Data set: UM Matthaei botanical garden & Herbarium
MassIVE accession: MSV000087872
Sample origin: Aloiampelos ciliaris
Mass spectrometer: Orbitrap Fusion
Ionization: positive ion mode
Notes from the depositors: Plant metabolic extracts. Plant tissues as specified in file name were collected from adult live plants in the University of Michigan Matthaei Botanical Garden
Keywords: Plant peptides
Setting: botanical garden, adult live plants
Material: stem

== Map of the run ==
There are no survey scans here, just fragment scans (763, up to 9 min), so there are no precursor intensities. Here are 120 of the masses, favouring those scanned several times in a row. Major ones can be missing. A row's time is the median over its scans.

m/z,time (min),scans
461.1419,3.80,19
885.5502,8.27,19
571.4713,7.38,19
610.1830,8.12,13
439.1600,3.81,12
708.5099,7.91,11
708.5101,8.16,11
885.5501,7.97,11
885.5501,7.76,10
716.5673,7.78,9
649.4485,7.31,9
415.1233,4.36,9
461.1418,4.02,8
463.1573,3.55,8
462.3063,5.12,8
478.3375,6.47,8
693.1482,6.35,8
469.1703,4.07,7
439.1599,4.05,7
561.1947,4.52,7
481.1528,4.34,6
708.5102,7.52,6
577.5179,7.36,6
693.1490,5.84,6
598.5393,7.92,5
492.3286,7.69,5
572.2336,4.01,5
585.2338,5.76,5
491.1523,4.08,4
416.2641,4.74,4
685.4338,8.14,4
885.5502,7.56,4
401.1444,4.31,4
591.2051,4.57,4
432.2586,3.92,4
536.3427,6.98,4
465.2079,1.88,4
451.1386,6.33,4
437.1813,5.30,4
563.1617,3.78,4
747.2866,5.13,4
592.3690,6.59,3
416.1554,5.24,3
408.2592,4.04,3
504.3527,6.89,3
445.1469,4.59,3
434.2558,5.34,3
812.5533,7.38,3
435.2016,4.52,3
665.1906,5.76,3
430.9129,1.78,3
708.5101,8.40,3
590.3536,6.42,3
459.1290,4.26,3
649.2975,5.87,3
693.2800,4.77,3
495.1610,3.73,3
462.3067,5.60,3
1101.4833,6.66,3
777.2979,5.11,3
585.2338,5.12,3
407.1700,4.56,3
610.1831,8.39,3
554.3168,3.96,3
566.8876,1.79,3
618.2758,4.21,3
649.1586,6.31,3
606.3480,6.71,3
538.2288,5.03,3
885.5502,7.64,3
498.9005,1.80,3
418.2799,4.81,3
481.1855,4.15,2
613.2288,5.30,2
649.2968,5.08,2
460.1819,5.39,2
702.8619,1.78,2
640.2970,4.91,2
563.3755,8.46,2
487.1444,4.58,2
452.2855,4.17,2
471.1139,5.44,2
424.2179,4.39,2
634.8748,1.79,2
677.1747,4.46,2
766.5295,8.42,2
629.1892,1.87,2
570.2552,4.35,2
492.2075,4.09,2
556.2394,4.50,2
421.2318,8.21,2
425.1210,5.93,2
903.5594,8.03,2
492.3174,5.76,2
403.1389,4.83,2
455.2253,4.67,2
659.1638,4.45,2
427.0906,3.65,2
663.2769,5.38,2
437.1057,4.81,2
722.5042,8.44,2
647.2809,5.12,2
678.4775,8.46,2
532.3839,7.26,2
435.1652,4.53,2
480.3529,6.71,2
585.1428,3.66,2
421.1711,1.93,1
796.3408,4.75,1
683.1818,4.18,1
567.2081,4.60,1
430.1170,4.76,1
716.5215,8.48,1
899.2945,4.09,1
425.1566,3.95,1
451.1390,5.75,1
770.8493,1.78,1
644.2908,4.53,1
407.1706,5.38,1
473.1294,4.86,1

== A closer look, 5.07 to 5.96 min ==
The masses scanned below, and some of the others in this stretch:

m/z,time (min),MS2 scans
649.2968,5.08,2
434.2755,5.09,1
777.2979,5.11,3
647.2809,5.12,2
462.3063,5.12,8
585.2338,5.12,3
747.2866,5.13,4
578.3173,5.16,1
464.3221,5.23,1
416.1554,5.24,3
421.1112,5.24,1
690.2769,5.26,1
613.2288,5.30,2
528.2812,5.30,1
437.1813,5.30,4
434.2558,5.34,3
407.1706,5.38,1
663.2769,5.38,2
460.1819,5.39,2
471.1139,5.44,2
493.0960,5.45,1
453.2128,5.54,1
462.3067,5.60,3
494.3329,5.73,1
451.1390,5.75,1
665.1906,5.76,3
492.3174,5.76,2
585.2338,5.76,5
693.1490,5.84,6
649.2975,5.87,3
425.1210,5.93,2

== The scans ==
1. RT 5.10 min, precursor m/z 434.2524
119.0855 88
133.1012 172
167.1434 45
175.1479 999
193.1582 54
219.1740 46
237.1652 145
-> Small ions: 133.1012 C10H13+, 119.0855 C9H11+. Ranked ion formulas (unconfirmed): C24H36NO6+, score 0.33. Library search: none.

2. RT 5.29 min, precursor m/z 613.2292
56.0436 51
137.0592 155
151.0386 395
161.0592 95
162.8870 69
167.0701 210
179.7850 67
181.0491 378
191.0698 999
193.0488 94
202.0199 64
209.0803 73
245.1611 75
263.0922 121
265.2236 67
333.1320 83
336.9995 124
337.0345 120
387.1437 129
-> C32H37O12+; most likely C32H36O12 as [M+H]+. No structure assigned. Confidence 0.89.
Peak assignments: 387.1437: C21H23O7+ | 333.1320: C18H21O6+ | 263.0922: C14H15O5+ | 209.0803: C11H13O4+ | 193.0488: C10H9O4+ | 191.0698: C11H11O3+ | 181.0491: C9H9O4+ | 167.0701: C9H11O3+ | 161.0592: C10H9O2+ | 151.0386: C8H7O3+ | 137.0592: C8H9O2+

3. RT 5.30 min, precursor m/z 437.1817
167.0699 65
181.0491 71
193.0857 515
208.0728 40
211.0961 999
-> C22H29O9+; most likely C22H28O9 as [M+H]+. No structure assigned. Confidence 0.86.
Peak assignments: 211.0961: C11H15O4+ | 193.0857: C11H13O3+ | 181.0491: C9H9O4+ | 167.0699: C9H11O3+

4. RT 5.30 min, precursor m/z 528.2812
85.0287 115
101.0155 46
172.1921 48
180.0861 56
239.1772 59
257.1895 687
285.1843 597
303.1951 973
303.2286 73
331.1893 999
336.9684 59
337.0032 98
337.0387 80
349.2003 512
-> C26H42NO10+; most likely C26H38O10 as [M+NH4]+. No structure assigned. Confidence 0.97.
Peak assignments: 349.2003: C20H29O5+ | 331.1893: C20H27O4+ | 303.1951: C19H27O3+ | 285.1843: C19H25O2+ | 257.1895: C18H25O+ | 180.0861: C6H14NO5+ | 85.0287: C4H5O2+

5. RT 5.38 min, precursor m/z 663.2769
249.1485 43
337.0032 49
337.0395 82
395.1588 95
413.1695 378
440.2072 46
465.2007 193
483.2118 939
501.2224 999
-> Neutral losses: C6H10O5 to 501.2224, C6H12O6 to 483.2118. Formula: undetermined. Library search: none.

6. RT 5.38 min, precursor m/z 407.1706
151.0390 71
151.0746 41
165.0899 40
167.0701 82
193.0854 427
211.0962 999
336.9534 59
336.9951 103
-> C21H27O8+; most likely C21H26O8 as [M+H]+. No structure assigned. Confidence 0.91.
Peak assignments: 211.0962: C11H15O4+ | 193.0854: C11H13O3+ | 167.0701: C9H11O3+ | 151.0746: C9H11O2+ | 151.0390: C8H7O3+

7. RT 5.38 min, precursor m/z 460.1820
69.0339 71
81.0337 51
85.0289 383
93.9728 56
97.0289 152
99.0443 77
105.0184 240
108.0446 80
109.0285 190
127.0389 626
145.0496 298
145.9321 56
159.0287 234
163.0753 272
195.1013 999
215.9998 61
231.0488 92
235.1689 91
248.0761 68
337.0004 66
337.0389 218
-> C20H30NO11+; most likely C20H26O11 as [M+NH4]+. No structure assigned. Confidence 0.96.
Peak assignments: 248.0761: C9H14NO7+ | 235.1689: C15H23O2+ | 195.1013: C11H15O3+ | 163.0753: C10H11O2+ | 159.0287: C6H7O5+ | 145.0496: C6H9O4+ | 127.0389: C6H7O3+ | 109.0285: C6H5O2+ | 105.0184: C3H5O4+ | 99.0443: C5H7O2+ | 97.0289: C5H5O2+ | 85.0289: C4H5O2+ | 81.0337: C5H5O+ | 69.0339: C4H5O+
Ranked candidates for C20H26O11 [M+NH4]+: C=CCc1cc(OC)c(OC2OC(COC(=O)CC(=O)O)C(O)C(O)C2O)c(OC)c1 (in silico), p=0.11 | something else, p=0.89

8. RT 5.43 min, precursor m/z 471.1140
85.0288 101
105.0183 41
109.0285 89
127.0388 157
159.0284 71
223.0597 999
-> Ion formula C20H23O13+; adduct and structure open. Another ion of the same compound would help confirm this. Confidence 0.97.
Peak assignments: 223.0597: C11H11O5+ | 159.0284: C6H7O5+ | 127.0388: C6H7O3+ | 109.0285: C6H5O2+ | 105.0183: C3H5O4+ | 85.0288: C4H5O2+

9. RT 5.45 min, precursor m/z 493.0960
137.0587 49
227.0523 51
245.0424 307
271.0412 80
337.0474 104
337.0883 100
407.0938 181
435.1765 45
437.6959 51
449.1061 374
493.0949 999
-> C20H22NaO13+; most likely C20H22O13 as [M+Na]+. No structure assigned. Confidence 0.89.
Peak assignments: 493.0949: precursor | 449.1061: C19H22NaO11+ (loss of CO2) | 407.0938: C17H20NaO10+ (loss of C3H2O3) | 337.0883: C14H18NaO8+ | 245.0424: C11H10NaO5+ | 227.0523: C8H12NaO6+

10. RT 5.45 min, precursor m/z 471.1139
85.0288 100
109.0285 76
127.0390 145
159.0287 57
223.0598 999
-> Elutes with scan 9, and together they fit one molecule, C20H22O13, as [M+Na]+ there and [M+H]+ here. That would make the ion C20H23O13+.
Peak assignments: 223.0598: C11H11O5+ | 159.0287: C6H7O5+ | 127.0390: C6H7O3+ | 109.0285: C6H5O2+ | 85.0288: C4H5O2+

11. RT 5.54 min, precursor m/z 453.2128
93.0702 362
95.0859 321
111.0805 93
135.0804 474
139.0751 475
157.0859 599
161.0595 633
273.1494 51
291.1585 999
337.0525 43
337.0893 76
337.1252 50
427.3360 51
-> Best ion formula, uncertain: C23H33O9+. This scan alone may not settle the call. Confidence 0.84.
Peak assignments: 291.1585: C17H23O4+ | 273.1494: C17H21O3+ | 161.0595: C10H9O2+ | 157.0859: C8H13O3+ | 139.0751: C8H11O2+ | 135.0804: C9H11O+ | 111.0805: C7H11O+ | 95.0859: C7H11+ | 93.0702: C7H9+

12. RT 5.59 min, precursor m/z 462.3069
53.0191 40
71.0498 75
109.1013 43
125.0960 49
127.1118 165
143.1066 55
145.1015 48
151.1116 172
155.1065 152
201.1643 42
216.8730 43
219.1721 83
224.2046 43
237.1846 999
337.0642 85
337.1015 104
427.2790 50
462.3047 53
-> C23H44NO8+; most likely C23H40O8 as [M+NH4]+. No structure assigned. This scan alone may not settle the call. Confidence 0.75.
Peak assignments: 462.3047: precursor | 237.1846: C15H25O2+ | 201.1643: C15H21+ | 155.1065: C9H15O2+ | 151.1116: C10H15O+ | 145.1015: C11H13+ | 143.1066: C8H15O2+ | 127.1118: C8H15O+ | 125.0960: C8H13O+ | 109.1013: C8H13+ | 71.0498: C4H7O+

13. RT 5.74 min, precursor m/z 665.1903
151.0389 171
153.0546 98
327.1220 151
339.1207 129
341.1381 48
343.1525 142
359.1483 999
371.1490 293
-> Formula: undetermined. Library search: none.

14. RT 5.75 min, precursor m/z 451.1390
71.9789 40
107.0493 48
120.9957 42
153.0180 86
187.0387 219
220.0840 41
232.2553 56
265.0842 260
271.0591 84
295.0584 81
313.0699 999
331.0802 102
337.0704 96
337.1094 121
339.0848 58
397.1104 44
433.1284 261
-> Ion formula C25H23O8+; adduct and structure open. Confidence 0.97.
Peak assignments: 433.1284: C25H21O7+ (loss of H2O) | 337.0704: C19H13O6+ | 331.0802: C17H15O7+ | 313.0699: C17H13O6+ | 271.0591: C15H11O5+ | 187.0387: C11H7O3+ | 153.0180: C7H5O4+ | 107.0493: C7H7O+

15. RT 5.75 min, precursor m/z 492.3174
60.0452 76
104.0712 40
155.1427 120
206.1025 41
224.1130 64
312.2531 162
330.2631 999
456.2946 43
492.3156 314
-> Best ion formula, uncertain: C24H46NO9+. Confidence 0.68.
Peak assignments: 492.3156: precursor | 456.2946: C24H42NO7+ (loss of 2 H2O) | 330.2631: C18H36NO4+ | 312.2531: C18H34NO3+ | 224.1130: C8H18NO6+ | 206.1025: C8H16NO5+ | 155.1427: C10H19O+ | 104.0712: C4H10NO2+ | 60.0452: C2H6NO+

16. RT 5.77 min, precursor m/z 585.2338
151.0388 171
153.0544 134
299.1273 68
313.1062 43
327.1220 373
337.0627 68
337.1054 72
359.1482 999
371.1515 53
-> C31H37O11+; most likely C31H36O11 as [M+H]+. No structure assigned. Confidence 0.76.
Peak assignments: 359.1482: C20H23O6+ | 327.1220: C19H19O5+ | 313.1062: C18H17O5+ | 299.1273: C18H19O4+ | 153.0544: C8H9O3+ | 151.0388: C8H7O3+

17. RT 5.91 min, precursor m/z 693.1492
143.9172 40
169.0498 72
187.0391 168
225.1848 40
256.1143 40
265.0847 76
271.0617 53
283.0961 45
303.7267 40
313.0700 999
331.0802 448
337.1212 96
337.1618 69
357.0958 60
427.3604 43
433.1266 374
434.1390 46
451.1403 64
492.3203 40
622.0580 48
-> Best ion formula, uncertain: C31H33O16S+. Confidence 0.63.
Peak assignments: 337.1618: C22H25OS+ | 337.1212: C24H17O2+ | 283.0961: C17H15O4+ | 271.0617: C15H11O5+ | 187.0391: C11H7O3+ | 169.0498: C8H9O4+

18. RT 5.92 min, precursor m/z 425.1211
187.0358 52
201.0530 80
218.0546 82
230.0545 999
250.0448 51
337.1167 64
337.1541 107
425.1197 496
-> C21H22NaO8+; most likely C21H22O8 as [M+Na]+. No structure assigned. Confidence 0.95. Likely class: Organooxygen compounds.
Peak assignments: 425.1197: precursor | 230.0545: C11H11NaO4+• | 201.0530: C10H10NaO3+ | 187.0358: C9H8NaO3+
Ranked candidates for C21H22O8 [M+Na]+: COc1cc(C(=O)C(CO)Oc2c(OC)cc(C=CC=O)cc2OC)ccc1O (in silico), p=0.20 | something else, p=0.80

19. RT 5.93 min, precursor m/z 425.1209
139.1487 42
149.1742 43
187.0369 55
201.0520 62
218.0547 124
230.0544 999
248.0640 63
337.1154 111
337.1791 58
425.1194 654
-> C21H22NaO8+; most likely C21H22O8 as [M+Na]+. No structure assigned. Confidence 0.94. Likely class: Organooxygen compounds.
Peak assignments: 425.1194: precursor | 230.0544: C11H11NaO4+• | 218.0547: C10H11NaO4+• | 201.0520: C10H10NaO3+ | 187.0369: C9H8NaO3+
Ranked candidates for C21H22O8 [M+Na]+: COc1cc(C(=O)C(CO)Oc2c(OC)cc(C=CC=O)cc2OC)ccc1O (in silico), p=0.20 | something else, p=0.80

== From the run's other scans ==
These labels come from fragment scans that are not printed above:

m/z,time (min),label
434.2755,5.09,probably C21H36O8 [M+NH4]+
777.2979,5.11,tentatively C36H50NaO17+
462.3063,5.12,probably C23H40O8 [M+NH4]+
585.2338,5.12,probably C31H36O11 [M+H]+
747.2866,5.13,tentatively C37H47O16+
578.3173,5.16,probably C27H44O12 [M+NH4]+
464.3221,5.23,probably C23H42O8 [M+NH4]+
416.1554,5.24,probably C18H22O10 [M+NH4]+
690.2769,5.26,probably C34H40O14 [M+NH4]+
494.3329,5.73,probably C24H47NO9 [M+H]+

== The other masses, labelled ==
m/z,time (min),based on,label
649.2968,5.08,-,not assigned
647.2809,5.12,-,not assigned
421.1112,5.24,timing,probably [M+Na]+ of the molecule that gives 416.1554 (C18H22O10)
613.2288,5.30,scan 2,probably C32H36O12 [M+H]+
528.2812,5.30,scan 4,probably C26H38O10 [M+NH4]+
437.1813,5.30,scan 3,probably C22H28O9 [M+H]+
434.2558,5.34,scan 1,not assigned
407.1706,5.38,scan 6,probably C21H26O8 [M+H]+
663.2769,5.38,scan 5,not assigned
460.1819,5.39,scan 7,probably C20H26O11 [M+NH4]+
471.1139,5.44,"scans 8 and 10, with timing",probably [M+H]+ of the molecule that gives 493.0960 (C20H22O13)
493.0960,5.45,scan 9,probably C20H22O13 [M+Na]+
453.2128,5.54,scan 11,tentatively C23H33O9+
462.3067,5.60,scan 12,probably C23H40O8 [M+NH4]+
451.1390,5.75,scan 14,C25H23O8+
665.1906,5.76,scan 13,not assigned
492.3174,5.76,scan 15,tentatively C24H46NO9+
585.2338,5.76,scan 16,probably C31H36O11 [M+H]+
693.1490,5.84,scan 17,tentatively C31H33O16S+
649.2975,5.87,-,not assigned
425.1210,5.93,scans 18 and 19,probably C21H22O8 [M+Na]+

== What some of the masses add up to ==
- At 5.24 min, 2 masses probably come from one molecule, C18H22O10: 416.1554 [M+NH4]+ and 421.1112 [M+Na]+.
- At 5.45 min, 2 masses probably come from one molecule, C20H22O13: 493.0960 [M+Na]+ and 471.1139 [M+H]+.